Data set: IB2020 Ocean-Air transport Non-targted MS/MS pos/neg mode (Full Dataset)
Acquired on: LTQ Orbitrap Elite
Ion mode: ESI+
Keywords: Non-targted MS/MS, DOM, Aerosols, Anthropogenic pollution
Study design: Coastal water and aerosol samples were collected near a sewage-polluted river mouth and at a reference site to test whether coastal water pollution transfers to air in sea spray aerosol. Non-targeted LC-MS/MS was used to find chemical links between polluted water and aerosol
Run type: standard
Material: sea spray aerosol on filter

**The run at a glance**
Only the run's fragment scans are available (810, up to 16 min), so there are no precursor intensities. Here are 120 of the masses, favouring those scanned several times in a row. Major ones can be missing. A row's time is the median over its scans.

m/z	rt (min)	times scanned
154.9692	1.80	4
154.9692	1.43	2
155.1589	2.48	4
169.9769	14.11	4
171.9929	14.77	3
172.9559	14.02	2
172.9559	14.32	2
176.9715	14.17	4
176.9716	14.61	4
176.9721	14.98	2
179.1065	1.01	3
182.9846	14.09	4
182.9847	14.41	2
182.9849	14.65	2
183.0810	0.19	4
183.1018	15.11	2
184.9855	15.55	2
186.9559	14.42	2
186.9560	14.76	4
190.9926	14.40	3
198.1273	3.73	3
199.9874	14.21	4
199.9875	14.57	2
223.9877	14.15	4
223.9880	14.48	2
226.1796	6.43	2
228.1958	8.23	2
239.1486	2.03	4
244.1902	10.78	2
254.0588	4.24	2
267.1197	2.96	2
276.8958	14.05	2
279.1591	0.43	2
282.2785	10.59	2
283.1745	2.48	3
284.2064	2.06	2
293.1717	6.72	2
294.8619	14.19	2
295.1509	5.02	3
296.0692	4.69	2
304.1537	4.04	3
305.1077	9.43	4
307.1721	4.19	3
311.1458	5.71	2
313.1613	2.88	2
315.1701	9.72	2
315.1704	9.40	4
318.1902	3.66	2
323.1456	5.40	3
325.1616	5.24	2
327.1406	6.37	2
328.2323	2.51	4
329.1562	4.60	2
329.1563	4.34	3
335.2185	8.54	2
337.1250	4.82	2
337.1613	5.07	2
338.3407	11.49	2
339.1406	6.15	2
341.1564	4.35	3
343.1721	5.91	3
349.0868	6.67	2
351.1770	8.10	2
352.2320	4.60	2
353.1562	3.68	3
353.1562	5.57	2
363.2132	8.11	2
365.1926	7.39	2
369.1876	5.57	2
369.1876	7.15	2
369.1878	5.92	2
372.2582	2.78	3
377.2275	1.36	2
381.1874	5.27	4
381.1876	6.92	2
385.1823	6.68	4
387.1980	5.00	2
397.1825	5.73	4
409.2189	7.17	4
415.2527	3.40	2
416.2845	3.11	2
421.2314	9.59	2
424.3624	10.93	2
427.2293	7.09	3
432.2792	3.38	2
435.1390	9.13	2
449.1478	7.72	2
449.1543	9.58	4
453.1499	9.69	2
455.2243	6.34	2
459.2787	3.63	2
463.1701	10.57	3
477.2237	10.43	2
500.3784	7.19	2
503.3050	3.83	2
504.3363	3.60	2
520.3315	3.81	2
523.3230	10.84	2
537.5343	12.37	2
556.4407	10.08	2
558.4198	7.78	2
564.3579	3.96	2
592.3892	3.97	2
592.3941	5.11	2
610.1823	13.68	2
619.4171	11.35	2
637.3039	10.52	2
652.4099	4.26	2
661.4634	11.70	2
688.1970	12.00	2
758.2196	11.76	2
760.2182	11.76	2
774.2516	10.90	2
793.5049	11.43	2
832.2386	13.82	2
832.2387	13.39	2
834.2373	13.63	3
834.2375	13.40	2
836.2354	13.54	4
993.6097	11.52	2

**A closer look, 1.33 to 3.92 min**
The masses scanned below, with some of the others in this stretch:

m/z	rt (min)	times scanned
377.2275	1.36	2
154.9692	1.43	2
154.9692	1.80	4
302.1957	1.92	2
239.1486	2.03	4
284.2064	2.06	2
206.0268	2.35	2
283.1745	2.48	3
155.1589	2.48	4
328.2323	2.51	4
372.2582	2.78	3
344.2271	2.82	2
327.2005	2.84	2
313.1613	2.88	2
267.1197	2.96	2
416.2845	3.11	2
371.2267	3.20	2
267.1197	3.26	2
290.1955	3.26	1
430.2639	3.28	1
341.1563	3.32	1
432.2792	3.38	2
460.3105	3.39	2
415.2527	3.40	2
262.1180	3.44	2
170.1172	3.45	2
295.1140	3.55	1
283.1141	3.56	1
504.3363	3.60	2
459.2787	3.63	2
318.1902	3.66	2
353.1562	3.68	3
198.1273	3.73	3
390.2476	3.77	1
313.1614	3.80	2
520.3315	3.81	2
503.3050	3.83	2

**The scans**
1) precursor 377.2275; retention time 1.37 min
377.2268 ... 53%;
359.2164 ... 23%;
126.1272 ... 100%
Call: Ion C17H33N2O7+, likely [M+H]+ of C17H32N2O7; structure open. Estimated probability 0.74.
Possible structures for C17H32N2O7 [M+H]+ (probability): CCCC1CC(C(=O)NC(C(C)O)C2OC(O)C(O)C(O)C2O)N(C)C1 (0.16) | none of these (0.84)
Peak formulas, by exact mass: m/z 377.2268 C17H33N2O7+ precursor | m/z 359.2164 C17H31N2O6+ (H2O lost) | m/z 126.1272 C8H16N+

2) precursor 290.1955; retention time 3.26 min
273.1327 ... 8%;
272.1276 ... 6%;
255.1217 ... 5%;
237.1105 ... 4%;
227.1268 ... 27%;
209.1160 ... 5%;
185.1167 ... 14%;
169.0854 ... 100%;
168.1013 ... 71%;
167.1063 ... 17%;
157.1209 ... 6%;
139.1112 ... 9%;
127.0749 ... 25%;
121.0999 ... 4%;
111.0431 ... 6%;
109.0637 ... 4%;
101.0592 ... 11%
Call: Best ion formula, uncertain: C14H28NO5+. The call may need more than this one scan.

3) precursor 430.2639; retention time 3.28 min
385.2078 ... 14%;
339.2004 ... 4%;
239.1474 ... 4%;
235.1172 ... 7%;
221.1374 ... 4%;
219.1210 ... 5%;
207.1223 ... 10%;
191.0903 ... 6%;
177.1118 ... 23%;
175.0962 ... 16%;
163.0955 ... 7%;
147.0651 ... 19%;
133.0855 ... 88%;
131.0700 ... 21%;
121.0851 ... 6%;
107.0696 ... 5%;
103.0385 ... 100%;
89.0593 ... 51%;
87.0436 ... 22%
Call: Tentatively CCOC(=O)COCCOCCOCCOCCOCCOCCOCCO (C18H36O10, [M+NH4]+). Estimated probability 0.69.
Possible structures for C18H36O10 [M+NH4]+ (probability): CCOC(=O)COCCOCCOCCOCCOCCOCCOCCO (0.69) | COC(=O)CCOCCOCCOCCOCCOCCOCCOCCO (0.05) | none of these (0.26)
Peak formulas, by exact mass: m/z 339.2004 C15H31O8+ (C3H9NO2 lost) | m/z 239.1474 C10H23O6+ | m/z 235.1172 C10H19O6+ | m/z 221.1374 C10H21O5+ | m/z 219.1210 C10H19O5+ | m/z 207.1223 C9H19O5+ | m/z 191.0903 C8H15O5+ | m/z 177.1118 C8H17O4+ | m/z 175.0962 C8H15O4+ | m/z 163.0955 C7H15O4+ | m/z 147.0651 C6H11O4+ | m/z 133.0855 C6H13O3+ | m/z 131.0700 C6H11O3+ | m/z 121.0851 C5H13O3+ | m/z 107.0696 C4H11O3+ | m/z 103.0385 C4H7O3+ | m/z 89.0593 C4H9O2+ | m/z 87.0436 C4H7O2+

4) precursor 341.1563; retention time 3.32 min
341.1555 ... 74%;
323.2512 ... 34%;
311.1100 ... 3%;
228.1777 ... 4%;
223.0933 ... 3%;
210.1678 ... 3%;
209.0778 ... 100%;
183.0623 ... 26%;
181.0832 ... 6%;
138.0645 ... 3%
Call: Ion C15H26NaO7+, likely [M+Na]+ of C15H26O7; structure open. Estimated probability 0.75.
Peak formulas, by exact mass: m/z 341.1555 C15H26NaO7+ precursor | m/z 209.0778 C9H14NaO4+ | m/z 183.0623 C7H12NaO4+ | m/z 181.0832 C8H14NaO3+

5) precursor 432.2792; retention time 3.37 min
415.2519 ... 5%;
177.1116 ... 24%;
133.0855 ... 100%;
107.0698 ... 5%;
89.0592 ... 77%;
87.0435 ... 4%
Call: [M+NH4]+ of C18H38O10, probably Nonaethylene glycol, OCCOCCOCCOCCOCCOCCOCCOCCOCCO. Estimated probability 0.88.
Possible structures for C18H38O10 [M+NH4]+ (probability): Nonaethylene glycol, OCCOCCOCCOCCOCCOCCOCCOCCOCCO (0.88) | none of these (0.12)
Peak formulas, by exact mass: m/z 415.2519 C18H39O10+ (NH3 lost) | m/z 177.1116 C8H17O4+ (piece *CCOCCOCCOCCO) | m/z 133.0855 C6H13O3+ (piece *CCOCCOCCO) | m/z 107.0698 C4H11O3+ (piece *OCCOCCO) | m/z 89.0592 C4H9O2+ (piece *CCOCCO)

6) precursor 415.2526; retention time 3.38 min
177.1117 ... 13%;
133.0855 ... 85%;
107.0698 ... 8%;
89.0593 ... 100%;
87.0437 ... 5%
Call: Appears at about the same time as scan 5, and the two masses fit one molecule, C18H38O10, as [M+NH4]+ there and [M+H]+ here. Tentatively Nonaethylene glycol, OCCOCCOCCOCCOCCOCCOCCOCCOCCO (C18H38O10, [M+H]+). Estimated probability 0.59. Likely class: Organooxygen compounds.
Possible structures for C18H38O10 [M+H]+ (probability): Nonaethylene glycol, OCCOCCOCCOCCOCCOCCOCCOCCOCCO (0.59) | none of these (0.41)
Peak formulas, by exact mass: m/z 177.1117 C8H17O4+ | m/z 133.0855 C6H13O3+ | m/z 107.0698 C4H11O3+ | m/z 89.0593 C4H9O2+ | m/z 87.0437 C4H7O2+

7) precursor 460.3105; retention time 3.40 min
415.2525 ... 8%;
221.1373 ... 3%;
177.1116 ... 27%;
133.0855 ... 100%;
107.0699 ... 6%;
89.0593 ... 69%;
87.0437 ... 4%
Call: Tentatively PEG-10EO, CCOCCOCCOCCOCCOCCOCCOCCOCCOCCO (C20H42O10, [M+NH4]+). Estimated probability 0.54.
Possible structures for C20H42O10 [M+NH4]+ (probability): PEG-10EO, CCOCCOCCOCCOCCOCCOCCOCCOCCOCCO (0.54) | none of these (0.46)
Peak formulas, by exact mass: m/z 415.2525 C18H39O10+ (C2H7N lost) | m/z 177.1116 C8H17O4+ | m/z 133.0855 C6H13O3+ | m/z 107.0699 C4H11O3+ | m/z 89.0593 C4H9O2+

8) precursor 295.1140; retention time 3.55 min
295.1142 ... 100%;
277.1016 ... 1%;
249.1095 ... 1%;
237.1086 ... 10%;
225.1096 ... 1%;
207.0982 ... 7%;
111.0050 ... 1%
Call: Ion C13H20NaO6+, likely [M+Na]+ of C13H20O6; structure open. Estimated probability 0.89.
Peak formulas, by exact mass: m/z 295.1142 C13H20NaO6+ precursor | m/z 249.1095 C12H18NaO4+ (CH2O2 lost) | m/z 237.1086 C11H18NaO4+ (C2H2O2 lost) | m/z 225.1096 C10H18NaO4+ (C3H2O2 lost) | m/z 207.0982 C10H16NaO3+ (C3H4O3 lost) | m/z 111.0050 C3H4NaO3+

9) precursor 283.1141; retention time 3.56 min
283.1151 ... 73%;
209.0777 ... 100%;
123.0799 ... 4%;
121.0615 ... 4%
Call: Ion C12H20NaO6+, likely [M+Na]+ of C12H20O6; structure open. Estimated probability 0.73.
Possible structures for C12H20O6 [M+Na]+ (probability): 1,2,3-tripropanoylglycerol, CCC(=O)OCC(COC(=O)CC)OC(=O)CC (0.29) | none of these (0.71)
Peak formulas, by exact mass: m/z 283.1151 C12H20NaO6+ precursor | m/z 209.0777 C9H14NaO4+ (C3H6O2 lost) | m/z 121.0615 C6H10NaO+

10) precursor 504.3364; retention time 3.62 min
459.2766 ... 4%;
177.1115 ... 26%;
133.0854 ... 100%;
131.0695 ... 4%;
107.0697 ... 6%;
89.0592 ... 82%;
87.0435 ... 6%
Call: Tentatively CCOCCOCCOCCOCCOCCOCCOCCOCCOCCOCCO (C22H46O11, [M+NH4]+). Estimated probability 0.64. Likely class: Organooxygen compounds.
Possible structures for C22H46O11 [M+NH4]+ (probability): CCOCCOCCOCCOCCOCCOCCOCCOCCOCCOCCO (0.64) | OCCOCCOCCOCCOCCCCOCCOCCOCCOCCOCCO (0.03) | none of these (0.33)
Peak formulas, by exact mass: m/z 177.1115 C8H17O4+ | m/z 133.0854 C6H13O3+ | m/z 107.0697 C4H11O3+ | m/z 89.0592 C4H9O2+ | m/z 87.0435 C4H7O2+

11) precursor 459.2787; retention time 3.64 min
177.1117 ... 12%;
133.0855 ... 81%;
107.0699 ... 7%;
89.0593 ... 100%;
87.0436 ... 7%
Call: [M+H]+ of C20H42O11, probably decaethylene glycol, OCCOCCOCCOCCOCCOCCOCCOCCOCCOCCO. Estimated probability 0.72.
Possible structures for C20H42O11 [M+H]+ (probability): decaethylene glycol, OCCOCCOCCOCCOCCOCCOCCOCCOCCOCCO (0.72) | none of these (0.28)
Peak formulas, by exact mass: m/z 177.1117 C8H17O4+ (piece *CCOCCOCCOCCO) | m/z 133.0855 C6H13O3+ (piece *CCOCCOCCO) | m/z 107.0699 C4H11O3+ (piece *OCCOCCO) | m/z 89.0593 C4H9O2+ (piece *CCOCCO) | m/z 87.0436 C4H7O2+

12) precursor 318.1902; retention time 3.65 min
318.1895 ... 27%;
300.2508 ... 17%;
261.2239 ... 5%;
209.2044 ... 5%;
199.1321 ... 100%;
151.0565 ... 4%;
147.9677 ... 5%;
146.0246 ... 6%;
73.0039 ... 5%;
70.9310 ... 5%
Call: Best ion formula, uncertain: C15H28NO6+. This scan alone may not settle the call. Estimated probability 0.81.
Peak formulas, by exact mass: m/z 318.1895 C15H28NO6+ precursor | m/z 199.1321 C11H19O3+

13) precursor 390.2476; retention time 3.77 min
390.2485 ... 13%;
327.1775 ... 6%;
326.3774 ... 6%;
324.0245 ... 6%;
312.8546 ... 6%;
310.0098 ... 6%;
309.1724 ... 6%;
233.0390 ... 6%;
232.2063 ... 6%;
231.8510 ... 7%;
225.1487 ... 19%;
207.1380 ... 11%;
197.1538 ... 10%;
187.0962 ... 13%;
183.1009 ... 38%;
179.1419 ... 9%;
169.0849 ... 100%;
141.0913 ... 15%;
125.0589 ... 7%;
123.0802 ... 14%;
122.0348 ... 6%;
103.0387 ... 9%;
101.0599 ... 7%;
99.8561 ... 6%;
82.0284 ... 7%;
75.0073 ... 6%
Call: Best ion formula, uncertain: C19H36NO7+. Estimated probability 0.81.
Peak formulas, by exact mass: m/z 390.2485 C19H36NO7+ precursor | m/z 207.1380 C13H19O2+ | m/z 197.1538 C12H21O2+ | m/z 187.0962 C9H15O4+ | m/z 183.1009 C10H15O3+ | m/z 179.1419 C12H19O+ | m/z 169.0849 C9H13O3+ | m/z 141.0913 C8H13O2+ | m/z 125.0589 C7H9O2+ | m/z 123.0802 C8H11O+ | m/z 103.0387 C4H7O3+ | m/z 101.0599 C5H9O2+ | m/z 75.0073 C2H3O3+

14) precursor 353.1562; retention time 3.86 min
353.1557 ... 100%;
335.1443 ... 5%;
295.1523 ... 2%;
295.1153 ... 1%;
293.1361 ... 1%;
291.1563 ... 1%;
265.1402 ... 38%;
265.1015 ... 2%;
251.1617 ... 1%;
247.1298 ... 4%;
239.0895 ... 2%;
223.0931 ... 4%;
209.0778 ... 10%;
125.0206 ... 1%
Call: Ion C16H26NaO7+, likely [M+Na]+ of C16H26O7; structure open. Estimated probability 0.82.
Peak formulas, by exact mass: m/z 353.1557 C16H26NaO7+ precursor | m/z 335.1443 C16H24NaO6+ (H2O lost) | m/z 295.1523 C16H23O5+ | m/z 265.1402 C13H22NaO4+ (C3H4O3 lost) | m/z 247.1298 C13H20NaO3+ | m/z 239.0895 C12H15O5+ | m/z 223.0931 C10H16NaO4+ | m/z 209.0778 C9H14NaO4+

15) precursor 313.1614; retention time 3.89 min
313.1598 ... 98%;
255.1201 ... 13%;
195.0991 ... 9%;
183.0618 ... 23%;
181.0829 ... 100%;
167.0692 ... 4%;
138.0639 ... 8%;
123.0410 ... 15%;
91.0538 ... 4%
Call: Ion C14H26NaO6+, likely [M+Na]+ of C14H26O6; structure open. Estimated probability 0.87.
Peak formulas, by exact mass: m/z 313.1598 C14H26NaO6+ precursor | m/z 255.1201 C11H20NaO5+ (C3H6O lost) | m/z 195.0991 C9H16NaO3+ | m/z 183.0618 C7H12NaO4+ | m/z 181.0829 C8H14NaO3+ | m/z 123.0410 C5H8NaO2+ | m/z 91.0538 C7H7+

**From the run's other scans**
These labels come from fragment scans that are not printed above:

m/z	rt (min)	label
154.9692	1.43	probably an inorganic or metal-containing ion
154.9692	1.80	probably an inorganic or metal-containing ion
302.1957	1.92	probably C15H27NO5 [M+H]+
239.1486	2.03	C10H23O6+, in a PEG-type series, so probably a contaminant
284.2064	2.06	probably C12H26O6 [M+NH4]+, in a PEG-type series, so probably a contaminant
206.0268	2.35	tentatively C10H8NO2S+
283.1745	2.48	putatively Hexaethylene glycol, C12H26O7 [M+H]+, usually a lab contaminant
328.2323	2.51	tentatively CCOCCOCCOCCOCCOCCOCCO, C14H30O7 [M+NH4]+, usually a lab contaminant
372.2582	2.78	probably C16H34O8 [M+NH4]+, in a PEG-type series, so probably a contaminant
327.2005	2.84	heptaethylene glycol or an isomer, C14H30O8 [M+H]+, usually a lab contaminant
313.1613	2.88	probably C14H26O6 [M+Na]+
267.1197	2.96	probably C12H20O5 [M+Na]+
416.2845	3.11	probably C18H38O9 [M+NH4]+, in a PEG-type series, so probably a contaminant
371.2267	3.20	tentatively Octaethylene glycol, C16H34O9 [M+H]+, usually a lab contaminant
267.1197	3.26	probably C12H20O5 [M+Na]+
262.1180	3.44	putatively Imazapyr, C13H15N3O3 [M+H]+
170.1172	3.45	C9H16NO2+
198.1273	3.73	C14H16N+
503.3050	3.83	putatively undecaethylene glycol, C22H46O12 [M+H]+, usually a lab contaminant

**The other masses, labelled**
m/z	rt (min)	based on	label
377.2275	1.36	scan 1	probably C17H32N2O7 [M+H]+
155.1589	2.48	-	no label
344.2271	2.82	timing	probably [M+NH4]+ of the molecule that gives 327.2005 (heptaethylene glycol or an isomer), usually a lab contaminant
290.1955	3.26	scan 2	tentatively C14H28NO5+
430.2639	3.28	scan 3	tentatively CCOC(=O)COCCOCCOCCOCCOCCOCCOCCO, C18H36O10 [M+NH4]+, usually a lab contaminant
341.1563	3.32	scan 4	probably C15H26O7 [M+Na]+
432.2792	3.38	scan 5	likely Nonaethylene glycol, C18H38O10 [M+NH4]+, usually a lab contaminant
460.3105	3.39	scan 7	tentatively PEG-10EO, C20H42O10 [M+NH4]+, usually a lab contaminant
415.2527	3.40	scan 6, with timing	probably [M+H]+ of the molecule that gives 432.2792 (likely Nonaethylene glycol), usually a lab contaminant
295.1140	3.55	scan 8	probably C13H20O6 [M+Na]+
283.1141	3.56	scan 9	probably C12H20O6 [M+Na]+
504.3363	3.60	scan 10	tentatively CCOCCOCCOCCOCCOCCOCCOCCOCCOCCOCCO, C22H46O11 [M+NH4]+, usually a lab contaminant
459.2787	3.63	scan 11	likely decaethylene glycol, C20H42O11 [M+H]+, usually a lab contaminant
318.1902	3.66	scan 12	tentatively C15H28NO6+
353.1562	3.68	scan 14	probably C16H26O7 [M+Na]+
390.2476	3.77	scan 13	tentatively C19H36NO7+
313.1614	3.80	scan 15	probably C14H26O6 [M+Na]+
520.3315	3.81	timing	probably [M+NH4]+ of the molecule that gives 503.3050 (putatively undecaethylene glycol), usually a lab contaminant

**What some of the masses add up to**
- At 2.84 min, 2 masses probably come from one molecule, heptaethylene glycol or an isomer (C14H30O8), usually a lab contaminant: 327.2005 [M+H]+ and 344.2271 [M+NH4]+.
- At 3.38 min, 2 masses probably come from one molecule, likely Nonaethylene glycol (C18H38O10), usually a lab contaminant: 432.2792 [M+NH4]+ and 415.2527 [M+H]+.
- At 3.83 min, 2 masses probably come from one molecule, putatively undecaethylene glycol (C22H46O12), usually a lab contaminant: 503.3050 [M+H]+ and 520.3315 [M+NH4]+.